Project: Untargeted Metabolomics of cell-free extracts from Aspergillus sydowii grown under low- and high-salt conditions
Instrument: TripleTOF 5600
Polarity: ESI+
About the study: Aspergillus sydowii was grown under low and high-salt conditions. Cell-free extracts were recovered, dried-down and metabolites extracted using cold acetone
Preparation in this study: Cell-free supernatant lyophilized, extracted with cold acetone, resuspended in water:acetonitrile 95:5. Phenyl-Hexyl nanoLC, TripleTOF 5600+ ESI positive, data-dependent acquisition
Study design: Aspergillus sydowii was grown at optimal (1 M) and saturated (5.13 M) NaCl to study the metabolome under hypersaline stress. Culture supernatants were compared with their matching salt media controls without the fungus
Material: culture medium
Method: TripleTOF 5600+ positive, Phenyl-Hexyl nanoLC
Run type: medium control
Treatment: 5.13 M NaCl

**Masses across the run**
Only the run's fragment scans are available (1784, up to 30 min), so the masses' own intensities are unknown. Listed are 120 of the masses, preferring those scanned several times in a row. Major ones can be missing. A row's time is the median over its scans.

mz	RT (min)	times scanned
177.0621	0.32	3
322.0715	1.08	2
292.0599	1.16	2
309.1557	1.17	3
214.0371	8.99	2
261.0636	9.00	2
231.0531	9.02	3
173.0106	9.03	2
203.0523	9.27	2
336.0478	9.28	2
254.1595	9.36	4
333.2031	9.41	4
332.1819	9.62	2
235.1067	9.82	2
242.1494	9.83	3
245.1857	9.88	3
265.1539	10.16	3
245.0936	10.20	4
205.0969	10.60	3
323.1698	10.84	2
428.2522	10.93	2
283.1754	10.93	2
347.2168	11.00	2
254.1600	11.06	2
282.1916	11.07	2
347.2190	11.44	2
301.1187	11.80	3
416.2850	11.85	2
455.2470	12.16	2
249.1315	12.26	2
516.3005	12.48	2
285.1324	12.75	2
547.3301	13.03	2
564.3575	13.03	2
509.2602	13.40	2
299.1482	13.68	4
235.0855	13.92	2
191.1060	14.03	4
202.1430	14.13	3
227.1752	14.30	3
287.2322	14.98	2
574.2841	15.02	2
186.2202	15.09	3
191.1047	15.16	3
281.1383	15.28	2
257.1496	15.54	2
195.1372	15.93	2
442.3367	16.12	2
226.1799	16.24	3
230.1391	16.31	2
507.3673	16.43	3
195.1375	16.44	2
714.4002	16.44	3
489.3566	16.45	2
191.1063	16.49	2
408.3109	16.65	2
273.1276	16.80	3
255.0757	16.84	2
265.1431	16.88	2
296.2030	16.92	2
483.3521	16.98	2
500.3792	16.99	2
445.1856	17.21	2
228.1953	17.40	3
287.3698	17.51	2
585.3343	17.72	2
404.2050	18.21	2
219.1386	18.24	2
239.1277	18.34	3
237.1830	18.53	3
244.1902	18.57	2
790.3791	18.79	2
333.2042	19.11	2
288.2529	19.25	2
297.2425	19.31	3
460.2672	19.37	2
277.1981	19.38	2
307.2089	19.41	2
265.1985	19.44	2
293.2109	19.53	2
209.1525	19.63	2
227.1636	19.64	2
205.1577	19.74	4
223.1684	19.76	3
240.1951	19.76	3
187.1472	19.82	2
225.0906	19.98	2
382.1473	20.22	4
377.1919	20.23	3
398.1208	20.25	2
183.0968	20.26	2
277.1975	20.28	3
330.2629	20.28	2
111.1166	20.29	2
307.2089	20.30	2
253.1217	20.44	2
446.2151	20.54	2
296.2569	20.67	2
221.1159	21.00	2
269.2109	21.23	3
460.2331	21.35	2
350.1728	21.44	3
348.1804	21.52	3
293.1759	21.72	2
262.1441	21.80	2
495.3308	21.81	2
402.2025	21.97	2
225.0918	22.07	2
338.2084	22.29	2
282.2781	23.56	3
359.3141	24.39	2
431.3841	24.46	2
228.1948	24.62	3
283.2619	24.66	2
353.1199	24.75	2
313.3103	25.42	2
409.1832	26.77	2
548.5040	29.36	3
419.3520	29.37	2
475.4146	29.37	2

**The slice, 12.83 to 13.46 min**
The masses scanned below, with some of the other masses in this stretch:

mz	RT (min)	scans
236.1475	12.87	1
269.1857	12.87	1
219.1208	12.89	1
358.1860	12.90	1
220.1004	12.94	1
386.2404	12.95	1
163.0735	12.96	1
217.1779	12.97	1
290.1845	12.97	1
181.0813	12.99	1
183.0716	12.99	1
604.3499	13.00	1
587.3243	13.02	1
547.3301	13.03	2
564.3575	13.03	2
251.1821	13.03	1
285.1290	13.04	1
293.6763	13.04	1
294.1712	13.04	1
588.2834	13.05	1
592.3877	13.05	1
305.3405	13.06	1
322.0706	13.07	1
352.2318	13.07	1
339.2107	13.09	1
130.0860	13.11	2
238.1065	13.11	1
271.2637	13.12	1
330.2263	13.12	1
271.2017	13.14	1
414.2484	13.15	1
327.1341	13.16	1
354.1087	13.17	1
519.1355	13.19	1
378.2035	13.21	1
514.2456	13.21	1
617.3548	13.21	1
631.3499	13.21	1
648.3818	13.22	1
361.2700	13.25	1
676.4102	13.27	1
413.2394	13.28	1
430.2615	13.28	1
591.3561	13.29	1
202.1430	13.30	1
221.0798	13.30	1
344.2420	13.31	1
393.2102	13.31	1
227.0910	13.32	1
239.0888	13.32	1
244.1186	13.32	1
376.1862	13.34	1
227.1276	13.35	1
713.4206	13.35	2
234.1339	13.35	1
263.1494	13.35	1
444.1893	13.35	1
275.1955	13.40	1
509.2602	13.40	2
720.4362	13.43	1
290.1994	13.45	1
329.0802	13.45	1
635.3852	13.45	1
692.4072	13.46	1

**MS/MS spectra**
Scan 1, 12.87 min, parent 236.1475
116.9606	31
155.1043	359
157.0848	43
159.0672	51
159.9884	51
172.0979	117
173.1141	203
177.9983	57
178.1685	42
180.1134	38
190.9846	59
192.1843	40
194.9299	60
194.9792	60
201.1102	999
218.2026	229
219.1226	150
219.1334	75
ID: Precursor loses NH3 to 219.1226, H2O + NH3 to 201.1102.

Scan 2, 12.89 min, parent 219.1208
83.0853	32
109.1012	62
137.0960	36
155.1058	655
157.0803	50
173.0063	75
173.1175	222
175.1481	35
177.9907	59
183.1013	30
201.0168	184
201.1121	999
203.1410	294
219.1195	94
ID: C10H19O5+; most likely C10H18O5 as [M+H]+. No structure assigned. Confidence 0.80.
Annotated peaks: 201.1121 C10H17O4+ (H2O lost); 173.1175 C9H17O3+ (CH2O2 lost); 155.1058 C9H15O2+ (CH2O2 + H2O lost); 109.1012 C8H13+ (C2H6O5 lost)

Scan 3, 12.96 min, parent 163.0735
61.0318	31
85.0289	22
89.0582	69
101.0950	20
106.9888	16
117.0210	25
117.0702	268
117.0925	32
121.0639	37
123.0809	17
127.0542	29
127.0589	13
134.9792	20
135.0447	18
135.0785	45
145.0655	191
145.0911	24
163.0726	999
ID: Precursor loses CO to 135.0785, C2H2O to 121.0639. Low-mass fragments fit 85.0289 C4H5O2+.

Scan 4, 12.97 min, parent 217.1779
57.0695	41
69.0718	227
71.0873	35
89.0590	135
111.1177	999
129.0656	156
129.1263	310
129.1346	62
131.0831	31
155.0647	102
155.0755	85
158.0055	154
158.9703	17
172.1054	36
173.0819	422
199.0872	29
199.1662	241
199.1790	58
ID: C12H25O3+; most likely C12H24O3 as [M+H]+. No structure assigned. Confidence 0.93.
Annotated peaks: 129.1263 C8H17O+ (C4H8O2 lost); 111.1177 C8H15+ (C4H10O3 lost); 57.0695 C4H9+ (C8H16O3 lost)
Structure candidates for C12H24O3 [M+H]+, most likely first: CC(C)C(=O)OCC(C)(C)C(O)C(C)C, p=0.20; 3-hydroxy-2,4,4-trimethylpentyl 2-methylpropanoate, CC(C)C(=O)OCC(C)C(O)C(C)(C)C, p=0.03; Propanoic acid, 2-methyl-, 2-ethyl-3-hydroxyhexyl ester, CCCC(O)C(CC)COC(=O)C(C)C, p=0.03; not listed, p=0.74

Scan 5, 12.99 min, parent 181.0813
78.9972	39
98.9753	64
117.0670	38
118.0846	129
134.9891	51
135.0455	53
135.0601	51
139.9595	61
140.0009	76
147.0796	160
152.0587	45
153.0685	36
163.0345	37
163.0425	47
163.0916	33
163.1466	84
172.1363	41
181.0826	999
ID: Low-mass fragments fit 118.0846 C5H12NO2+.

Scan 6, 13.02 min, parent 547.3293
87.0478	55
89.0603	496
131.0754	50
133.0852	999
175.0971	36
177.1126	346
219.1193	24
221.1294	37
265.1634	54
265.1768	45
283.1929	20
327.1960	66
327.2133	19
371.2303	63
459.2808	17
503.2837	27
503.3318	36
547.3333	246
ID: Tentatively dodecaethylene glycol, OCCOCCOCCOCCOCCOCCOCCOCCOCCOCCOCCOCCO (C24H50O13, [M+H]+). Confidence 0.68. Likely class: Organooxygen compounds.
Annotated peaks: 547.3333 precursor; 371.2303 C16H35O9+ (C8H16O4 lost); 265.1634 C12H25O6+; 177.1126 C8H17O4+; 133.0852 C6H13O3+; 89.0603 C4H9O2+
Structure candidates for C24H50O13 [M+H]+, most likely first: dodecaethylene glycol, OCCOCCOCCOCCOCCOCCOCCOCCOCCOCCOCCOCCO, p=0.68; not listed, p=0.32

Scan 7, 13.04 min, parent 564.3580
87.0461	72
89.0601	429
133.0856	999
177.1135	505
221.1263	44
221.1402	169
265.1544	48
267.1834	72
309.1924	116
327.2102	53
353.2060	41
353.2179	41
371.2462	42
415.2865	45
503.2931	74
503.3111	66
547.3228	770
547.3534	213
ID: Elutes with scan 6, and the two masses fit one molecule, C24H50O13, as [M+H]+ there and [M+NH4]+ here. So this ion is probably C24H54NO13+.
Annotated peaks: 503.3111 C22H47O12+ (C2H7NO lost); 309.1924 C14H29O7+; 221.1402 C10H21O5+; 177.1135 C8H17O4+; 133.0856 C6H13O3+; 89.0601 C4H9O2+

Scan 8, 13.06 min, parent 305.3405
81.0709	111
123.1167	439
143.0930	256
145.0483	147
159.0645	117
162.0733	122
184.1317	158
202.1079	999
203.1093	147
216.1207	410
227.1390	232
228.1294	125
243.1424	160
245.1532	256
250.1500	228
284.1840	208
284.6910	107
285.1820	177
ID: Low-mass fragments fit 81.0709 C6H9+.

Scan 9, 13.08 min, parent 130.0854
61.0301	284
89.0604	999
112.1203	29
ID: The ion is C6H12NO2+. Confidence 1.00.
Annotated peaks: 89.0604 C4H9O2+ (C2H3N lost)

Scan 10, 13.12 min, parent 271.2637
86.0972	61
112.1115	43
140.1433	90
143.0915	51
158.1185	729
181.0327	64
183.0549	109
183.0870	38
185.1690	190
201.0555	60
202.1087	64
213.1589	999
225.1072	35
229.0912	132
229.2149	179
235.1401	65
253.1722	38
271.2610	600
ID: Tentative composition C17H35O2+. Much of the strong signal is not assigned to this ion.

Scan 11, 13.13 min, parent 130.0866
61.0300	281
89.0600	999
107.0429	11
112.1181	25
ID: The ion is C6H12NO2+. Confidence 1.00.
Annotated peaks: 89.0600 C4H9O2+ (C2H3N lost)

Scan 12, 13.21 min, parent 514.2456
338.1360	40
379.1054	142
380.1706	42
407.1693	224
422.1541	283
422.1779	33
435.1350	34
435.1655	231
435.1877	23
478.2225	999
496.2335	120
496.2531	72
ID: Precursor loses H2O to 496.2335, 2 H2O to 478.2225.

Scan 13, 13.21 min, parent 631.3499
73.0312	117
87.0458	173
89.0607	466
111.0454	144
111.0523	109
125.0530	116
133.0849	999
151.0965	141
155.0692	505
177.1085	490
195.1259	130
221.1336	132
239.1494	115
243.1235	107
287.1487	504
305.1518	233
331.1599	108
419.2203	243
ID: Tentative composition C28H55O15+. This scan alone may not settle the call. Confidence 0.72.
Annotated peaks: 331.1599 C12H27O10+; 305.1518 C21H21O2+; 287.1487 C14H23O6+; 243.1235 C12H19O5+; 239.1494 C10H23O6+; 221.1336 C17H17+; 155.0692 C8H11O3+; 151.0965 C6H15O4+; 133.0849 C6H13O3+; 111.0454 C6H7O2+; 89.0607 C4H9O2+

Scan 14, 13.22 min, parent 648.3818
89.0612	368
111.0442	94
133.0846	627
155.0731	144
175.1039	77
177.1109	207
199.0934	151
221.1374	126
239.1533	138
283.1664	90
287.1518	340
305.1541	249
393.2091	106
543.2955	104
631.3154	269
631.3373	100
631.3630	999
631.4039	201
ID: The ion is C28H58NO15+. This scan alone may not settle the call. Confidence 0.94.
Annotated peaks: 305.1541 C21H21O2+; 283.1664 C19H23O2+; 221.1374 C10H21O5+; 177.1109 C8H17O4+; 133.0846 C6H13O3+; 111.0442 C6H7O2+; 89.0612 C4H9O2+

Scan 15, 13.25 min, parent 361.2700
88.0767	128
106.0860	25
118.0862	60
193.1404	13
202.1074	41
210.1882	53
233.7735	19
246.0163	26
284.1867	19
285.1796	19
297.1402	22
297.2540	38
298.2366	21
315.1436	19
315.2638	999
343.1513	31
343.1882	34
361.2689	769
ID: Precursor loses CH2O2 to 315.2638. Formula candidates: C18H37N2O5+ 0.82. Top candidate: [M+H]+ of C18H36N2O5. Assuming C18H37N2O5+: peaks explained: 315.2638 C17H35N2O3+, 202.1074 C9H16NO4+, 118.0862 C5H12NO2+, 88.0767 C4H10NO+.

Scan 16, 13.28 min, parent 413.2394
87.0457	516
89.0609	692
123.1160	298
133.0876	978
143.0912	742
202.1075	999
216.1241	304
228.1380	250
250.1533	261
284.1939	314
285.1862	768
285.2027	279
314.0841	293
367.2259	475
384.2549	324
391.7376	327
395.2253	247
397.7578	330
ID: Low-mass fragments fit 89.0609 C4H9O2+. Formula candidates: C19H33N4O6+ 0.08.

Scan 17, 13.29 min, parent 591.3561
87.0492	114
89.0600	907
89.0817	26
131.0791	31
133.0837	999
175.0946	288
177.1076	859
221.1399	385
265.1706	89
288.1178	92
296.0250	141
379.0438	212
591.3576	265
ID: The ion is C26H55O14+. Another ion of the same compound would help confirm this. Much of the strong signal is not assigned to this ion.

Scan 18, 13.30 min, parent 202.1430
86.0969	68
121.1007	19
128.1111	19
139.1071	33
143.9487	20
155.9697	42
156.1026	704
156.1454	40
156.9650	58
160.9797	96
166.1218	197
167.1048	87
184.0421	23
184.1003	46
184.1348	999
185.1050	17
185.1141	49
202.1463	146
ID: C10H20NO3+; most likely C10H19NO3 as [M+H]+. No structure assigned. Confidence 0.86.
Annotated peaks: 184.1348 C10H18NO2+ (H2O lost); 166.1218 C10H16NO+ (2 H2O lost); 156.1026 C8H14NO2+ (C2H6O lost); 86.0969 C5H12N+ (C5H8O3 lost)
Structure candidates for C10H19NO3 [M+H]+, most likely first: 4-amino-5-oxodecanoic acid, CCCCCC(=O)C(N)CCC(=O)O, p=0.23; 8(S)-Amino-2(R)-methyl-7-oxononanoic acid, CC(N)C(=O)CCCCC(C)C(=O)O, p=0.04; not listed, p=0.73

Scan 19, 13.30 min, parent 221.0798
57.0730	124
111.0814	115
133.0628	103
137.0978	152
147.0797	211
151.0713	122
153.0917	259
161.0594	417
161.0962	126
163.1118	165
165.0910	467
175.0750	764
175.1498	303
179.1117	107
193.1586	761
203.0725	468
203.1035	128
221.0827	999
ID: The ion is C12H13O4+. This scan alone may not settle the call.

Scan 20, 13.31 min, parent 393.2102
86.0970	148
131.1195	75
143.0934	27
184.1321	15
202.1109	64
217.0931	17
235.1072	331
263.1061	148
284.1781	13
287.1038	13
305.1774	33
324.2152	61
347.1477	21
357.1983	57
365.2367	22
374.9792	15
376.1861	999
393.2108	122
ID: Precursor loses NH3 to 376.1861. Low-mass fragments fit 86.0970 C5H12N+. Formula candidates: C19H29N4O5+ 0.21; C17H30N4NaO5+ 0.16.

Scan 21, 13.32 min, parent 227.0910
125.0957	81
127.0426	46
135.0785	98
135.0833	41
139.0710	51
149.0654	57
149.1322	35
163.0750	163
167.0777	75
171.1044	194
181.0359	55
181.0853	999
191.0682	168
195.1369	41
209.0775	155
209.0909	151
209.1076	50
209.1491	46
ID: C11H15O5+; most likely C11H14O5 as [M+H]+. No structure assigned. Confidence 0.80.
Annotated peaks: 181.0853 C10H13O3+ (CH2O2 lost); 163.0750 C10H11O2+ (CH2O2 + H2O lost); 125.0957 C8H13O+ (C3H2O4 lost)

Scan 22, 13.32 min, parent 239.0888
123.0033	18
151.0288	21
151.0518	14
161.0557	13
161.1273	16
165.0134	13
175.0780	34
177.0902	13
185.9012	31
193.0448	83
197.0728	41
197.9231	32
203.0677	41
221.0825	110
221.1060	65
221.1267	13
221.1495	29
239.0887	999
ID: The ion is C12H15O5+. This scan alone may not settle the call.

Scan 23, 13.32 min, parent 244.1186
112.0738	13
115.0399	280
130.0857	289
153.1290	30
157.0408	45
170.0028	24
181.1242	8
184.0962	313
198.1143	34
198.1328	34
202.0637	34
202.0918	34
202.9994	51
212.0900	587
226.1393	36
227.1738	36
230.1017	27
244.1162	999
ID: C11H18NO5+; most likely C11H17NO5 as [M+H]+. No structure assigned. Confidence 0.70.
Annotated peaks: 244.1162 precursor; 230.1017 C10H16NO5+ (CH2 lost); 212.0900 C10H14NO4+ (CH4O lost); 198.1143 C10H16NO3+ (CH2O2 lost); 184.0962 C9H14NO3+ (C2H4O2 lost); 130.0857 C6H12NO2+ (C5H6O3 lost); 115.0399 C5H7O3+ (C6H11NO2 lost)

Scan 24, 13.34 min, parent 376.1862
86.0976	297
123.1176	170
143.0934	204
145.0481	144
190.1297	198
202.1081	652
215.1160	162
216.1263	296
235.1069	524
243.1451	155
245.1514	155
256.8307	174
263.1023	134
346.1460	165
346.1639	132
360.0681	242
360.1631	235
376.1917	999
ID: Low-mass fragments fit 123.1176 C9H15+, 86.0976 C5H12N+. Formula candidates: C19H26N3O5+ 0.17.

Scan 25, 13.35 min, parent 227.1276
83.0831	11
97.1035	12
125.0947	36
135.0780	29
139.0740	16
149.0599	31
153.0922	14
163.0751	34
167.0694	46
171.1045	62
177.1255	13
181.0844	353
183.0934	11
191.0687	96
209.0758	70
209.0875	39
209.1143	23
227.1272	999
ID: Tentative composition C12H19O4+. This spectrum alone may not be enough to confirm it. Confidence 0.72.
Annotated peaks: 227.1272 precursor; 181.0844 C10H13O3+ (C2H6O lost); 167.0694 C9H11O3+ (C3H8O lost); 163.0751 C10H11O2+; 149.0599 C9H9O2+; 139.0740 C8H11O2+ (C4H8O2 lost); 125.0947 C8H13O+ (C4H6O3 lost)

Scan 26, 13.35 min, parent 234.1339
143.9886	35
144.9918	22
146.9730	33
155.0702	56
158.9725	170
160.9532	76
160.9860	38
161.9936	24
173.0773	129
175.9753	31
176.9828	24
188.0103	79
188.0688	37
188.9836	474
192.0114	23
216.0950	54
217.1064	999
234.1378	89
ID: Tentative composition C10H20NO5+. Confidence 0.59.
Annotated peaks: 217.1064 C10H17O5+ (NH3 lost); 155.0702 C8H11O3+

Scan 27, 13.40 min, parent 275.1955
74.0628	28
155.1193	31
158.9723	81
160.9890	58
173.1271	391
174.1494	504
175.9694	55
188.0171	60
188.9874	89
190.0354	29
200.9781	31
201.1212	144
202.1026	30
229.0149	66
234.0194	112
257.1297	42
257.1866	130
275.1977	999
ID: Precursor loses H2O to 257.1866. Formula candidates: C13H27N2O4+ 0.72. Top candidate: [M+H]+ of C13H26N2O4. Assuming C13H27N2O4+: peaks explained: 257.1866 C13H25N2O3+, 174.1494 C9H20NO2+, 173.1271 C8H17N2O2+, 155.1193 C8H15N2O+.

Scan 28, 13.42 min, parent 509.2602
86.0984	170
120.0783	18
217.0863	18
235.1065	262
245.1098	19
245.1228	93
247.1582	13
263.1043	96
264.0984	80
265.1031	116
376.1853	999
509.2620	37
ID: C24H37N4O8+; most likely C24H36N4O8 as [M+H]+. No structure assigned. Confidence 0.92. Likely class: Polypeptides.
Annotated peaks: 509.2620 precursor; 376.1853 C19H26N3O5+ (C5H11NO3 lost); 264.0984 C12H14N3O4+; 245.1228 C9H17N4O4+; 235.1065 C12H15N2O3+

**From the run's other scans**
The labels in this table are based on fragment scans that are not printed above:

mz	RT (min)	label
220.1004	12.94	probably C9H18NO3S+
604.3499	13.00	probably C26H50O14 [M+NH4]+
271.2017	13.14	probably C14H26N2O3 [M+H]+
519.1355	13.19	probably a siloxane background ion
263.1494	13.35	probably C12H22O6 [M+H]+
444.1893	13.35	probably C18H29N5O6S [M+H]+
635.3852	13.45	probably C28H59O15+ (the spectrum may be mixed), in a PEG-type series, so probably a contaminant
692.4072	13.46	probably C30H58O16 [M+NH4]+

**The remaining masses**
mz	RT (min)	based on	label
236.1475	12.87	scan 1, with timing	probably [M+NH4]+ of the molecule that gives 219.1208 (C10H18O5)
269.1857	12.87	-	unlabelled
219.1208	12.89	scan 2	probably C10H18O5 [M+H]+
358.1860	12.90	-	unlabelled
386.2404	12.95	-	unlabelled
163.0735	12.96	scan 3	unlabelled
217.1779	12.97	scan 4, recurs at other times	probably C12H24O3 [M+H]+ (perhaps background, or a peak's tail)
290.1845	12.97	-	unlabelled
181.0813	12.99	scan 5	unlabelled
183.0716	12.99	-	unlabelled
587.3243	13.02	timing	probably [M+H]+ of the molecule that gives 604.3499 (C26H50O14)
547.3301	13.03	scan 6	tentatively dodecaethylene glycol, C24H50O13 [M+H]+, usually a lab contaminant
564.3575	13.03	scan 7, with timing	probably [M+NH4]+ of the molecule that gives 547.3301 (tentatively dodecaethylene glycol), usually a lab contaminant
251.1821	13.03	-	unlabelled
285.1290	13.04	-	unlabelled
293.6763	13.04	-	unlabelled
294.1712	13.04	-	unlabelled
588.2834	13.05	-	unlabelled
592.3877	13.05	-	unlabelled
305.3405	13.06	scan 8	unlabelled
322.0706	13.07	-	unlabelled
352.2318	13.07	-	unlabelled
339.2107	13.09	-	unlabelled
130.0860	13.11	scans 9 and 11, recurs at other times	C6H12NO2+ (perhaps background, or a peak's tail)
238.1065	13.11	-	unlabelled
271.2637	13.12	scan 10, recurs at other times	tentatively C17H35O2+ (the spectrum may be mixed) (perhaps background, or a peak's tail)
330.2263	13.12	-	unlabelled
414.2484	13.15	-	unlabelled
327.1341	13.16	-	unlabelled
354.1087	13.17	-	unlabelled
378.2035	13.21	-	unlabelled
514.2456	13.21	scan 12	unlabelled
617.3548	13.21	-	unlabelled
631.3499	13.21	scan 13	tentatively C28H55O15+, in a PEG-type series, so probably a contaminant
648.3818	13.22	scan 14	probably C28H58NO15+
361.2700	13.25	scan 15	unlabelled
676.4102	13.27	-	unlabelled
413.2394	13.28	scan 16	unlabelled
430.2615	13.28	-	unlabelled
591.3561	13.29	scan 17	probably C26H55O14+ (the spectrum may be mixed), in a PEG-type series, so probably a contaminant
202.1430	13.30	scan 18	probably C10H19NO3 [M+H]+
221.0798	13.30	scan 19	probably C12H13O4+
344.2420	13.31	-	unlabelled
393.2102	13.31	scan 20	unlabelled
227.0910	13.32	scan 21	probably C11H14O5 [M+H]+
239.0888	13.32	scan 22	probably C12H15O5+
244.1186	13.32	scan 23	probably C11H17NO5 [M+H]+
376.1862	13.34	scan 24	unlabelled
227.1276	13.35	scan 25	tentatively C12H19O4+
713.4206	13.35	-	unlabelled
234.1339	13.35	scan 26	tentatively C10H20NO5+
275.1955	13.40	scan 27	unlabelled
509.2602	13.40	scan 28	probably C24H36N4O8 [M+H]+
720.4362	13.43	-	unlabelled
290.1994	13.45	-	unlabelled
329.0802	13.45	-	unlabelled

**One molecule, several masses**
- At 12.89 min, 2 masses probably come from one molecule, C10H18O5: 219.1208 [M+H]+ and 236.1475 [M+NH4]+.
- At 13.00 min, 2 masses probably come from one molecule, C26H50O14: 604.3499 [M+NH4]+ and 587.3243 [M+H]+.
- At 13.03 min, 2 masses probably come from one molecule, tentatively dodecaethylene glycol (C24H50O13), usually a lab contaminant: 547.3301 [M+H]+ and 564.3575 [M+NH4]+.